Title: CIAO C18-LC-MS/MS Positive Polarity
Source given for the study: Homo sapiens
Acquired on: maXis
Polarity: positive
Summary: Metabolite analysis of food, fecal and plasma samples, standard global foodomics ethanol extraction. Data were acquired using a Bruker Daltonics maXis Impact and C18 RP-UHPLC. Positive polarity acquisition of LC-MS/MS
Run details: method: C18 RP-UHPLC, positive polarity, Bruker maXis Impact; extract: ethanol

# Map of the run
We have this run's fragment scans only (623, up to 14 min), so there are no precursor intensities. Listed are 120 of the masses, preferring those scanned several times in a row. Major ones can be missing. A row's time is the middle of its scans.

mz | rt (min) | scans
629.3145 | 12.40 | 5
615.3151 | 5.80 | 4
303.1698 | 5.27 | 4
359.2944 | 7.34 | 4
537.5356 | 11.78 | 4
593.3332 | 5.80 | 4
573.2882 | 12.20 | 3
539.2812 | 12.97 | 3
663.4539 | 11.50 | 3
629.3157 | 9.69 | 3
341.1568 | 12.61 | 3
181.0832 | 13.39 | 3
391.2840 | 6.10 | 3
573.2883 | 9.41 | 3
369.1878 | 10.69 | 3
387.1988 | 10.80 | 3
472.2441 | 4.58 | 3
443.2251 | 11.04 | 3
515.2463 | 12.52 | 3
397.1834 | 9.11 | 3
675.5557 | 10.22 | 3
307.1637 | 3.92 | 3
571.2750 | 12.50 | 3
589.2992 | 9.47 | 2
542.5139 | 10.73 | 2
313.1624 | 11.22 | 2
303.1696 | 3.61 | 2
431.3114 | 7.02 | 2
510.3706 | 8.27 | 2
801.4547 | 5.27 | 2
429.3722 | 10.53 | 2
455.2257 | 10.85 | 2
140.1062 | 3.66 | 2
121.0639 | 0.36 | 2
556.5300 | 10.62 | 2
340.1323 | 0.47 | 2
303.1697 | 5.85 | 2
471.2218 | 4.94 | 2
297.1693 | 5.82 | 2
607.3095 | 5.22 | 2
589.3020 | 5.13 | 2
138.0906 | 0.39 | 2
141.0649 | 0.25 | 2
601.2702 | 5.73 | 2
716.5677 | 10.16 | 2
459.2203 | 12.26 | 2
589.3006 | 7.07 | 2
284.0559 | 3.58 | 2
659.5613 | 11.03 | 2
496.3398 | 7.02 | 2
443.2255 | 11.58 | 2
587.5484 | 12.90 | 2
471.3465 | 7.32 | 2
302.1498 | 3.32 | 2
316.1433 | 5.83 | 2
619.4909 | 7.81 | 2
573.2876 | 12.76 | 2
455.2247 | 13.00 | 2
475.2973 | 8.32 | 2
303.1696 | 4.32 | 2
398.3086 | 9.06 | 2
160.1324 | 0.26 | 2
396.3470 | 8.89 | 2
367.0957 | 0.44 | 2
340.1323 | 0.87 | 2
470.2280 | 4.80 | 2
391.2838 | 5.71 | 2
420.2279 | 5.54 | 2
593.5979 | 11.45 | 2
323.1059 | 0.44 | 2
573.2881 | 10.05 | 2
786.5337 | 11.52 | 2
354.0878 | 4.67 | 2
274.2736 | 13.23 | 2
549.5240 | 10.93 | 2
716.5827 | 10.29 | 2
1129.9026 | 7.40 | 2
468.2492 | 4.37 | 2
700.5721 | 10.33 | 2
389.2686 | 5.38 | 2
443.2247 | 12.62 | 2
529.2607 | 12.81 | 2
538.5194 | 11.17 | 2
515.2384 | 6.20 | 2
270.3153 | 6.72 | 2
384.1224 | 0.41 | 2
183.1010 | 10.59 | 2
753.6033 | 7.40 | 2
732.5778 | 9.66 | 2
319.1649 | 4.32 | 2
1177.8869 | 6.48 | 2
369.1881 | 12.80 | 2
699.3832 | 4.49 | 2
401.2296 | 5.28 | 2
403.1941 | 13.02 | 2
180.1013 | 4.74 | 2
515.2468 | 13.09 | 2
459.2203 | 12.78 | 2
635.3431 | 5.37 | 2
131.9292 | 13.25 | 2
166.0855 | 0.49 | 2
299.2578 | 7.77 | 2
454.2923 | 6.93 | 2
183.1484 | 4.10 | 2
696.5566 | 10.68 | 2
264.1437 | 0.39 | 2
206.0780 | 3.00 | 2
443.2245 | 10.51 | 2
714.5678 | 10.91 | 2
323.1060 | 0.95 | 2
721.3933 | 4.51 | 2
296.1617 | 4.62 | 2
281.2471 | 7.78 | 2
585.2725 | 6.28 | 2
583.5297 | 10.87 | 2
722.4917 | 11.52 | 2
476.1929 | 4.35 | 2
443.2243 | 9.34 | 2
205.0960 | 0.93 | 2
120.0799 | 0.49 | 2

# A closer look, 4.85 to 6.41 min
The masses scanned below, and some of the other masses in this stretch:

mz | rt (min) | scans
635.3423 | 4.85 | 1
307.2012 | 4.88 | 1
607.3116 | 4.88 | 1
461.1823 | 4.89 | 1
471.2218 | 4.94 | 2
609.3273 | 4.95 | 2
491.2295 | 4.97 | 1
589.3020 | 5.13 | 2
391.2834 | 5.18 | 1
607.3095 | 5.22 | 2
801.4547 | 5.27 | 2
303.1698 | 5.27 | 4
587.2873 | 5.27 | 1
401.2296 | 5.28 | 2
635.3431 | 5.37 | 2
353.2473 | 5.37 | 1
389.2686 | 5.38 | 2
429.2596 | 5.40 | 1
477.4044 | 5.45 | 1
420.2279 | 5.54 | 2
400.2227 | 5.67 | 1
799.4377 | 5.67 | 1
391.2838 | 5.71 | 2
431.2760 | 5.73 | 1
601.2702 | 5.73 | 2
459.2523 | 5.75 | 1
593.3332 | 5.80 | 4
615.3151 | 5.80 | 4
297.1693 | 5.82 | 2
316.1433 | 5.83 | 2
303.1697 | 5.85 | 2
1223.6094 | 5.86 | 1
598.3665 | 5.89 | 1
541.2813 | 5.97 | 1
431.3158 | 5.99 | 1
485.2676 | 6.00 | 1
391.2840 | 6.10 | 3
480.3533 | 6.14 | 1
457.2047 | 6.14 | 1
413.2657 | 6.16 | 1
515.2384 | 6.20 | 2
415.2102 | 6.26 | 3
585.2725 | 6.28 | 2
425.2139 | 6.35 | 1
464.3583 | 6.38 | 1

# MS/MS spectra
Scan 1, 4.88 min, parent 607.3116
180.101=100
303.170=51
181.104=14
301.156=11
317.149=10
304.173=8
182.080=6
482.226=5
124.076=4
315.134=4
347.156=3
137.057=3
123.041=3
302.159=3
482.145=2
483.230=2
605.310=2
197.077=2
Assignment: Ion C33H43N4O7+, likely [M+H]+ of C33H42N4O7; structure open. Likely class: Tetrapyrroles and derivatives.
Fragment ions: 124.076: C7H10NO+; 180.101: C10H14NO2+; 182.080: C9H12NO3+; 303.170: C20H21N3+•; 482.226: C26H32N3O6+

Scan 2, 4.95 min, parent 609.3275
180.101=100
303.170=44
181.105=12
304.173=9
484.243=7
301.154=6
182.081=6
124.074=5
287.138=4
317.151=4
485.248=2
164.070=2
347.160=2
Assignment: Ion C33H45N4O7+, likely [M+H]+ of C33H44N4O7; structure open. Likely class: Tetrapyrroles and derivatives.
Fragment ions: 124.074: C7H10NO+; 180.101: C10H14NO2+; 182.081: C9H12NO3+; 287.138: C16H19N2O3+; 301.154: C17H21N2O3+; 303.170: C20H21N3+•

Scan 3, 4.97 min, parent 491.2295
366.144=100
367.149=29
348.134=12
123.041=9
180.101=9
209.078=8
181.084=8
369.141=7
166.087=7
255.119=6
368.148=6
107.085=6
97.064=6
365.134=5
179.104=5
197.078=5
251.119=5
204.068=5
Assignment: Small ions: 107.085 C8H11+, 97.064 C6H9O+. No confident formula. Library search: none.

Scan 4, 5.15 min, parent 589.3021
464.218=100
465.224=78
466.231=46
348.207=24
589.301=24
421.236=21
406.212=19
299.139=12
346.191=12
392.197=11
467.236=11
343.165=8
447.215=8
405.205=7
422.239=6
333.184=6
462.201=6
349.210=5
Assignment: Ion C33H41N4O6+, likely [M+H]+ of C33H40N4O6; structure open. Likely class: Tetrapyrroles and derivatives.
Possible structures for C33H40N4O6 [M+H]+ (probability): CC=C1C(=CC2=NC(=Cc3[nH]c(CC4NC(=O)C(CC)=C4C)c(C)c3CCC(=O)O)C(CCC(=O)O)=C2C)NC(=O)C1C (in silico): 13%; something else: 87%
Fragment ions: 299.139: C20H17N3+•; 333.184: C23H25O2+; 346.191: C24H26O2+•; 348.207: C24H28O2+•; 405.205: C26H29O4+; 447.215: C28H31O5+; 464.218: C31H30NO3+; 465.224: C28H33O6+; 466.231: C26H32N3O5+; 589.301: precursor

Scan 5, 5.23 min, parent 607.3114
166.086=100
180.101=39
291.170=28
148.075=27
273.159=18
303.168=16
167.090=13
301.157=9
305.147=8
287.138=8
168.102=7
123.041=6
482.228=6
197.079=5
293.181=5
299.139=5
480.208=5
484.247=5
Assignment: Ion formula probably C33H43N4O7+. Likely class: Tetrapyrroles and derivatives.
Fragment ions: 148.075: C9H10NO+; 166.086: C9H12NO2+; 180.101: C10H14NO2+; 273.159: C16H21N2O2+; 287.138: C16H19N2O3+; 291.170: C19H21N3+•; 301.157: C22H21O+; 303.168: C17H23N2O3+; 305.147: C16H21N2O4+; 480.208: C26H30N3O6+; 482.228: C31H32NO4+; 484.247: C31H34NO4+

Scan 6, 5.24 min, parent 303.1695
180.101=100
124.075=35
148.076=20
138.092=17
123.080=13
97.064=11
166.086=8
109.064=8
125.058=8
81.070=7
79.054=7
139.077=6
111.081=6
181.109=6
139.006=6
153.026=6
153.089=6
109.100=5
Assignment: Ion formula probably C17H23N2O3+.
Fragment ions: 79.054: C6H7+; 81.070: C6H9+; 97.064: C6H9O+; 109.064: C7H9O+; 109.100: C8H13+; 124.075: C7H10NO+; 125.058: C7H9O2+; 148.076: C9H10NO+; 166.086: C9H12NO2+; 180.101: C10H14NO2+

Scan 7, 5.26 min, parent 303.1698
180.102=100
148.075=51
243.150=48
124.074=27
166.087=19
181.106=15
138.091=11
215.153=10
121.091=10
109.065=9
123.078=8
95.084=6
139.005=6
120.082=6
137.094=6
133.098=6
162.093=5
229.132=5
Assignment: Tentatively CCC1=C(C)C(=O)NC1=Cc1[nH]c(C)c(CCC(=O)O)c1C or a related isomer (C17H22N2O3, [M+H]+). Likely class: Tetrapyrroles and derivatives. This scan alone may not settle the call.
Possible structures for C17H22N2O3 [M+H]+ (probability): CCC1=C(C)C(=O)NC1=Cc1[nH]c(C)c(CCC(=O)O)c1C: 18%; CCC1=C(CC)C(=Cc2[nH]cc(CCC(=O)O)c2C)NC1=O: 4%; CCC1=C(C)C(=O)NC1=Cc1cc(C)c(CCCC(=O)O)[nH]1: 3%; something else: 75%
Fragment ions: 124.074: C7H10NO+; 138.091: C8H12NO+; 148.075: C9H10NO+; 180.102: C10H14NO2+; 215.153: C14H19N2+; 229.132: C14H17N2O+

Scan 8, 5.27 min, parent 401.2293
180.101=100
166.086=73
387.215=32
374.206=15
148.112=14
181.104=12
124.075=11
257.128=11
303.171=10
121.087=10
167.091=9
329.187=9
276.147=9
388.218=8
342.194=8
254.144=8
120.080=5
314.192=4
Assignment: Small ions: 166.086 C9H12NO2+, 148.112 C10H14N+, 124.075 C7H10NO+. No confident formula. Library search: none.

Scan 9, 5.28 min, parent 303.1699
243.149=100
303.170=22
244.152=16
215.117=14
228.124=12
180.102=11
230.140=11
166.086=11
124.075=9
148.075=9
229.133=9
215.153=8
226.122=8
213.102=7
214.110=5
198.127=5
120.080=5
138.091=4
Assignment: The ion is C17H23N2O3+.

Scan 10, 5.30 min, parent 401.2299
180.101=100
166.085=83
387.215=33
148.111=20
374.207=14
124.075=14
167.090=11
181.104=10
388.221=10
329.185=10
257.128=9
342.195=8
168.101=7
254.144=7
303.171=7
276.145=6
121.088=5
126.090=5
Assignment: Small ions: 148.111 C10H14N+, 124.075 C7H10NO+. No confident formula. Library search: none.

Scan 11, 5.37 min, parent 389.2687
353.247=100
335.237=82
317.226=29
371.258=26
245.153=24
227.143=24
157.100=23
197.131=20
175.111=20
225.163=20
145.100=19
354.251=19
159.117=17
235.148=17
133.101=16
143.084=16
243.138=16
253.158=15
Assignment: The ion is C24H37O4+. This scan alone may not settle the call.

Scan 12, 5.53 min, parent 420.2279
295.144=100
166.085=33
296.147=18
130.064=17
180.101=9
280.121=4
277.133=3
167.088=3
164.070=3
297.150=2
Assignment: Ion formula probably C25H30N3O3+.

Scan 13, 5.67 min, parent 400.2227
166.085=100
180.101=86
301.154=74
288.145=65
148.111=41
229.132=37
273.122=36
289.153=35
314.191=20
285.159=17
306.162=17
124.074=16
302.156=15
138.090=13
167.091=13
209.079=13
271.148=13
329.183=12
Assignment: Ion formula probably C22H30N3O4+.
Fragment ions: 124.074: C7H10NO+; 138.090: C8H12NO+; 148.111: C10H14N+; 166.085: C9H12NO2+; 180.101: C10H14NO2+; 229.132: C14H17N2O+; 273.122: C15H17N2O3+; 285.159: C17H21N2O2+; 288.145: C16H20N2O3+•; 289.153: C16H21N2O3+; 301.154: C17H21N2O3+; 329.183: C19H25N2O3+

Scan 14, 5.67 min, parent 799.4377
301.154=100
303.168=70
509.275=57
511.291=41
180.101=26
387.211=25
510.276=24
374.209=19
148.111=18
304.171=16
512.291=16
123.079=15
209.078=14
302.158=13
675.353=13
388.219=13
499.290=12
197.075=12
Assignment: Small ions: 148.111 C10H14N+. No confident formula. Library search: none.

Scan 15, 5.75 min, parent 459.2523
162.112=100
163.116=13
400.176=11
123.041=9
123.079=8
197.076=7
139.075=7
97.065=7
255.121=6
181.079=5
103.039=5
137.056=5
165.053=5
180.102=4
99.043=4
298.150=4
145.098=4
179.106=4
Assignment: Neutral losses: C3H9N to 400.176. Small ions: 162.112 C7H16NO3+, 97.065 C6H9O+. No confident formula. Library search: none.

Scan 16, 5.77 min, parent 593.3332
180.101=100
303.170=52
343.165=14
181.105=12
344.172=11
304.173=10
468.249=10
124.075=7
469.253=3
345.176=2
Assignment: Tentatively Urobilinogen, CCC1=C(C)C(Cc2[nH]c(Cc3[nH]c(CC4NC(=O)C(C)=C4CC)c(C)c3CCC(=O)O)c(CCC(=O)O)c2C)NC1=O (C33H44N4O6, [M+H]+). Likely class: Tetrapyrroles and derivatives.
Possible structures for C33H44N4O6 [M+H]+ (probability): Urobilinogen, CCC1=C(C)C(Cc2[nH]c(Cc3[nH]c(CC4NC(=O)C(C)=C4CC)c(C)c3CCC(=O)O)c(CCC(=O)O)c2C)NC1=O: 69%; CCC1=C(C)C(Cc2[nH]c(Cc3[nH]c(CC4NC(=O)C(CC)=C4C)c(C)c3CCC(=O)O)c(CCC(=O)O)c2C)NC1=O: 6%; something else: 25%
Fragment ions: 124.075: C7H10NO+; 180.101: C10H14NO2+; 303.170: C20H21N3+•; 343.165: C22H21N3O+•; 344.172: C19H24N2O4+•; 468.249: C31H34NO3+

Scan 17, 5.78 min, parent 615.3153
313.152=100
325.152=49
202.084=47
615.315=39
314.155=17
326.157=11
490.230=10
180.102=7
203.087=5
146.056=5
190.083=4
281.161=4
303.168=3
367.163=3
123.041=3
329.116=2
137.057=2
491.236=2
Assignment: Elutes with scan 16, and the two masses fit one molecule, C33H44N4O6, as [M+H]+ there and [M+Na]+ here. Tentatively Urobilinogen, CCC1=C(C)C(Cc2[nH]c(Cc3[nH]c(CC4NC(=O)C(C)=C4CC)c(C)c3CCC(=O)O)c(CCC(=O)O)c2C)NC1=O (C33H44N4O6, [M+Na]+). Likely class: Tetrapyrroles and derivatives.
Possible structures for C33H44N4O6 [M+Na]+ (probability): Urobilinogen, CCC1=C(C)C(Cc2[nH]c(Cc3[nH]c(CC4NC(=O)C(C)=C4CC)c(C)c3CCC(=O)O)c(CCC(=O)O)c2C)NC1=O: 56%; CCC1=C(C)C(Cc2[nH]c(Cc3[nH]c(CC4NC(=O)C(CC)=C4C)c(C)c3CCC(=O)O)c(CCC(=O)O)c2C)NC1=O: 16%; something else: 28%
Fragment ions: 202.084: C10H10N4O+•; 313.152: C18H21N2O3+; 325.152: C19H21N2O3+; 615.315: precursor

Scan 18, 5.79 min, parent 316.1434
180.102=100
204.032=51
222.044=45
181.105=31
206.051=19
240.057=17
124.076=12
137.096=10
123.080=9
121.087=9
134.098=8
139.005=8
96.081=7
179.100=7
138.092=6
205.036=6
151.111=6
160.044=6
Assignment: Reads as calcium adduct ion (CaC13H26NO5+).

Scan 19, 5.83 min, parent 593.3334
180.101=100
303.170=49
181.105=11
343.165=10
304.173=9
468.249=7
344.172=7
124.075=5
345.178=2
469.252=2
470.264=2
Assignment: Tentatively Urobilinogen, CCC1=C(C)C(Cc2[nH]c(Cc3[nH]c(CC4NC(=O)C(C)=C4CC)c(C)c3CCC(=O)O)c(CCC(=O)O)c2C)NC1=O (C33H44N4O6, [M+H]+). Likely class: Tetrapyrroles and derivatives.
Possible structures for C33H44N4O6 [M+H]+ (probability): Urobilinogen, CCC1=C(C)C(Cc2[nH]c(Cc3[nH]c(CC4NC(=O)C(C)=C4CC)c(C)c3CCC(=O)O)c(CCC(=O)O)c2C)NC1=O: 65%; CCC1=C(C)C(Cc2[nH]c(Cc3[nH]c(CC4NC(=O)C(CC)=C4C)c(C)c3CCC(=O)O)c(CCC(=O)O)c2C)NC1=O: 6%; something else: 29%
Fragment ions: 124.075: C7H10NO+; 180.101: C10H14NO2+; 303.170: C20H21N3+•; 468.249: C31H34NO3+

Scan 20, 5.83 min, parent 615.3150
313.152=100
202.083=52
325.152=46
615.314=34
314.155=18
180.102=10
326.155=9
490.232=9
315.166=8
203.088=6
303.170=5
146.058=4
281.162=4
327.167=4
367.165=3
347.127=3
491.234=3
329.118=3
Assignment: Comes out with scan 16, and together they fit one molecule, C33H44N4O6, as [M+H]+ there and [M+Na]+ here. Tentatively Urobilinogen, CCC1=C(C)C(Cc2[nH]c(Cc3[nH]c(CC4NC(=O)C(C)=C4CC)c(C)c3CCC(=O)O)c(CCC(=O)O)c2C)NC1=O (C33H44N4O6, [M+Na]+). Likely class: Tetrapyrroles and derivatives.
Possible structures for C33H44N4O6 [M+Na]+ (probability): Urobilinogen, CCC1=C(C)C(Cc2[nH]c(Cc3[nH]c(CC4NC(=O)C(C)=C4CC)c(C)c3CCC(=O)O)c(CCC(=O)O)c2C)NC1=O: 57%; CCC1=C(C)C(Cc2[nH]c(Cc3[nH]c(CC4NC(=O)C(CC)=C4C)c(C)c3CCC(=O)O)c(CCC(=O)O)c2C)NC1=O: 16%; something else: 27%
Fragment ions: 180.102: C10H14NO2+; 202.083: C10H13NNaO2+; 303.170: C20H24NaO+; 313.152: C18H21N2O3+; 315.166: C16H24N2NaO3+; 325.152: C19H21N2O3+; 615.314: precursor

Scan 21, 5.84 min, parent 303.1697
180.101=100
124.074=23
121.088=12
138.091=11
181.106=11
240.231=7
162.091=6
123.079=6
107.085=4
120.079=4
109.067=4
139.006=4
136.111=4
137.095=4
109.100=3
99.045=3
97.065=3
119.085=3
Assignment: Ion formula probably C17H23N2O3+.
Fragment ions: 107.085: C8H11+; 121.088: C8H11N+•; 124.074: C7H10NO+; 138.091: C8H12NO+; 162.091: C10H12NO+; 180.101: C10H14NO2+

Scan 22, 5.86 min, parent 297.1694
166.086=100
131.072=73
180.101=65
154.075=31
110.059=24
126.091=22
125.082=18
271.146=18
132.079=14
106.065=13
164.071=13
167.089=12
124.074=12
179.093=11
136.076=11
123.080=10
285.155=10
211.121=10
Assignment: Ion formula probably C16H25O5+. The call may need more than this one scan. Much of the strong signal is not assigned to this ion.

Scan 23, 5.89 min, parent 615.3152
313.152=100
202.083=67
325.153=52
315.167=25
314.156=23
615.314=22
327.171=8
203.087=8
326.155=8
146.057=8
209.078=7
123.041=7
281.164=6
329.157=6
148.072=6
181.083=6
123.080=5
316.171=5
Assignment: Elutes with scan 16, and the two masses fit one molecule, C33H44N4O6, as [M+H]+ there and [M+Na]+ here. Tentatively Urobilinogen, CCC1=C(C)C(Cc2[nH]c(Cc3[nH]c(CC4NC(=O)C(C)=C4CC)c(C)c3CCC(=O)O)c(CCC(=O)O)c2C)NC1=O (C33H44N4O6, [M+Na]+). Likely class: Tetrapyrroles and derivatives.
Possible structures for C33H44N4O6 [M+Na]+ (probability): Urobilinogen, CCC1=C(C)C(Cc2[nH]c(Cc3[nH]c(CC4NC(=O)C(C)=C4CC)c(C)c3CCC(=O)O)c(CCC(=O)O)c2C)NC1=O: 55%; CCC1=C(C)C(Cc2[nH]c(Cc3[nH]c(CC4NC(=O)C(CC)=C4C)c(C)c3CCC(=O)O)c(CCC(=O)O)c2C)NC1=O: 16%; something else: 29%
Fragment ions: 146.057: C7H9NNaO+; 148.072: C7H11NNaO+; 202.083: C10H13NNaO2+; 313.152: C18H21N2O3+; 315.167: C16H24N2NaO3+; 325.153: C19H21N2O3+; 615.314: precursor

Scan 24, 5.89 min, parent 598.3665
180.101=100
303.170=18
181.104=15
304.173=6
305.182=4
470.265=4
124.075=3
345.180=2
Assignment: Ion formula probably C33H49N4O6+. The selected precursor is its M+1 isotope peak.

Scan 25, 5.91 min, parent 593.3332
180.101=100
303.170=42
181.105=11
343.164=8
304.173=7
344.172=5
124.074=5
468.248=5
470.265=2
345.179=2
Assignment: Tentatively Urobilinogen, CCC1=C(C)C(Cc2[nH]c(Cc3[nH]c(CC4NC(=O)C(C)=C4CC)c(C)c3CCC(=O)O)c(CCC(=O)O)c2C)NC1=O (C33H44N4O6, [M+H]+). Likely class: Tetrapyrroles and derivatives.
Possible structures for C33H44N4O6 [M+H]+ (probability): Urobilinogen, CCC1=C(C)C(Cc2[nH]c(Cc3[nH]c(CC4NC(=O)C(C)=C4CC)c(C)c3CCC(=O)O)c(CCC(=O)O)c2C)NC1=O: 65%; CCC1=C(C)C(Cc2[nH]c(Cc3[nH]c(CC4NC(=O)C(CC)=C4C)c(C)c3CCC(=O)O)c(CCC(=O)O)c2C)NC1=O: 6%; something else: 29%
Fragment ions: 124.074: C7H10NO+; 180.101: C10H14NO2+; 303.170: C20H21N3+•; 343.164: C19H23N2O4+; 344.172: C22H22N3O+

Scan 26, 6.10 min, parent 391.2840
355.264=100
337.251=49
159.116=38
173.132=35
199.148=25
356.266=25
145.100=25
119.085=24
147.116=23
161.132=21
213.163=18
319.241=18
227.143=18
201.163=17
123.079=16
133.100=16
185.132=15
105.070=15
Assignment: Ion C24H39O4+, likely [M+H]+ of C24H38O4; structure open. Likely class: Steroids and steroid derivatives.
Possible structures for C24H38O4 [M+H]+ (probability): 3beta,6beta-Dihydroxychol-4-en-24-oic Acid, CC(CCC(=O)O)C1CCC2C3CC(O)C4=CC(O)CCC4(C)C3CCC12C: 6%; 3beta,7beta-Dihydroxychol-5-en-24-oic Acid, CC(CCC(=O)O)C1CCC2C3C(O)C=C4CC(O)CCC4(C)C3CCC12C: 6%; something else: 88%
Fragment ions: 105.070: C8H9+; 119.085: C9H11+; 133.100: C10H13+; 145.100: C11H13+; 147.116: C11H15+; 159.116: C12H15+; 161.132: C12H17+; 173.132: C13H17+; 185.132: C14H17+; 199.148: C15H19+; 201.163: C15H21+; 213.163: C16H21+; 319.241: C24H31+; 337.251: C24H33O+

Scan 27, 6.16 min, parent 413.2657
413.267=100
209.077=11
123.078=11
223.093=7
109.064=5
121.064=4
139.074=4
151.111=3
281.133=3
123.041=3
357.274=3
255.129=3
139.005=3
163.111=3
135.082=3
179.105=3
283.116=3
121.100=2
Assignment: Appears at about the same time as scan 26, and the two masses fit one molecule, C24H38O4, as [M+H]+ there and [M+Na]+ here. Going by this scan only: Small ions: 151.111 C10H15O+, 121.100 C9H13+, 121.064 C8H9O+, 109.064 C7H9O+. No confident formula. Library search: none.

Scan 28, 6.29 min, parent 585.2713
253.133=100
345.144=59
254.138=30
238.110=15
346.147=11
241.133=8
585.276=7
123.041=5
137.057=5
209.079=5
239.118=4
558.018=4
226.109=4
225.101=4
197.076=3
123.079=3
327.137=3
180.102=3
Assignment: Ion formula probably C33H37N4O6+. This scan alone may not settle the call.

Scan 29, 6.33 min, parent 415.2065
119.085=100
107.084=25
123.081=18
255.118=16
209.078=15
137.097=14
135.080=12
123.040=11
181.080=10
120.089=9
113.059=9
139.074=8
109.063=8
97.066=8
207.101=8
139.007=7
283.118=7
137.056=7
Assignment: Ion C22H32NaO6+, likely [M+Na]+ of C22H32O6; structure open. This scan alone may not settle the call.
Possible structures for C22H32O6 [M+Na]+ (probability): CC(=O)OC1(C)C(OC(=O)C2(C)OC2C)CCC2(C)CC(=O)C(=C(C)C)CC21: 14%; something else: 86%
Fragment ions: 107.084: C8H11+; 109.063: C7H9O+; 113.059: C6H9O2+; 119.085: C9H11+; 135.080: C9H11O+; 139.074: C8H11O2+; 207.101: C12H15O3+

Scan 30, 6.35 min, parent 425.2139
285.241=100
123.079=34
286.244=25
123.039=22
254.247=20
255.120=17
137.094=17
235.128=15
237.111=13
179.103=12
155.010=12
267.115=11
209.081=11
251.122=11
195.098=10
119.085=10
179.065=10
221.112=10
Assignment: Ion formula probably C20H34NaO8+. The call may need more than this one scan.
Fragment ions: 119.085: C9H11+; 137.094: C9H13O+; 179.103: C9H16NaO2+; 195.098: C9H16NaO3+; 235.128: C12H20NaO3+; 237.111: C13H17O4+; 285.241: C17H33O3+

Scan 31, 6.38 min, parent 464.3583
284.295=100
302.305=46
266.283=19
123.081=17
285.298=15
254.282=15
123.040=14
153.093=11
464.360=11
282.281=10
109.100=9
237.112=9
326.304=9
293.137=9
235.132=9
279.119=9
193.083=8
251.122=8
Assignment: Ion formula probably C24H50NO7+.

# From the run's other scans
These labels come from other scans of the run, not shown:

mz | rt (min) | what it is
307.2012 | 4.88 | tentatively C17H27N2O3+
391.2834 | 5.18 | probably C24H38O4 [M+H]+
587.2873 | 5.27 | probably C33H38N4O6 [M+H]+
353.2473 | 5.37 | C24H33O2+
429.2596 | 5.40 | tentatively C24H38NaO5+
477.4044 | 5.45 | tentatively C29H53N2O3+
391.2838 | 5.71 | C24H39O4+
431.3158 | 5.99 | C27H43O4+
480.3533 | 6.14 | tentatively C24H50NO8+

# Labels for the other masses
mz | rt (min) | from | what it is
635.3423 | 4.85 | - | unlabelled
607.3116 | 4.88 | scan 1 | probably C33H42N4O7 [M+H]+
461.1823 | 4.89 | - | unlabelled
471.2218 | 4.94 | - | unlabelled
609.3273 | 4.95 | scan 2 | probably C33H44N4O7 [M+H]+
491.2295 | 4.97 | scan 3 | unlabelled
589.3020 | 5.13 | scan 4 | probably C33H40N4O6 [M+H]+
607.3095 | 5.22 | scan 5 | tentatively C33H43N4O7+
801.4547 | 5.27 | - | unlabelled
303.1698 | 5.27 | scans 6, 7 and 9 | tentatively CCC1=C(C)C(=O)NC1=Cc1[nH]c(C)c(CCC(=O)O)c1C or an isomer, C17H22N2O3 [M+H]+
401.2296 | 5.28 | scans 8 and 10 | unlabelled
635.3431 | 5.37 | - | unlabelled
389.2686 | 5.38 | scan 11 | probably C24H37O4+
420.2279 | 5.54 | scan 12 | tentatively C25H30N3O3+
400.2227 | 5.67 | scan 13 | tentatively C22H30N3O4+
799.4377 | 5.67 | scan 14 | unlabelled
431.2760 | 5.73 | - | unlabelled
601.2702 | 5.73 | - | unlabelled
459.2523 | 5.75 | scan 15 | unlabelled
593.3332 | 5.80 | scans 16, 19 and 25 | tentatively Urobilinogen, C33H44N4O6 [M+H]+
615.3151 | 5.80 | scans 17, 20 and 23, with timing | probably [M+Na]+ of the molecule that gives 593.3332 (tentatively Urobilinogen)
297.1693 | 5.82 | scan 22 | tentatively C16H25O5+ (the spectrum may be mixed)
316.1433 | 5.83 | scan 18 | probably a calcium adduct ion
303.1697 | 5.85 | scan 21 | tentatively C17H23N2O3+
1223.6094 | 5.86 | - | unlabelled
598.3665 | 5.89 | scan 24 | perhaps an isotope peak of C33H49N4O6+
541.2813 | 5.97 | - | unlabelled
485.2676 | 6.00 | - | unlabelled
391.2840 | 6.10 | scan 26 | probably C24H38O4 [M+H]+
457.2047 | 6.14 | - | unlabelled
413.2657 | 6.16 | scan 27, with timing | probably [M+Na]+ of the molecule that gives 391.2840 (C24H38O4)
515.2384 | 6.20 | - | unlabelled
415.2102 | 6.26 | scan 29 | probably C22H32O6 [M+Na]+
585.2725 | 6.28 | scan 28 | tentatively C33H37N4O6+
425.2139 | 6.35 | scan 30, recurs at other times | tentatively C20H34NaO8+ (perhaps background, or a peak's tail)
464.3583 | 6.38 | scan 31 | tentatively C24H50NO7+

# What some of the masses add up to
- At 5.80 min, 2 masses probably come from one molecule, tentatively Urobilinogen (C33H44N4O6): 593.3332 [M+H]+ and 615.3151 [M+Na]+.
- At 6.10 min, 2 masses probably come from one molecule, C24H38O4: 391.2840 [M+H]+ and 413.2657 [M+Na]+.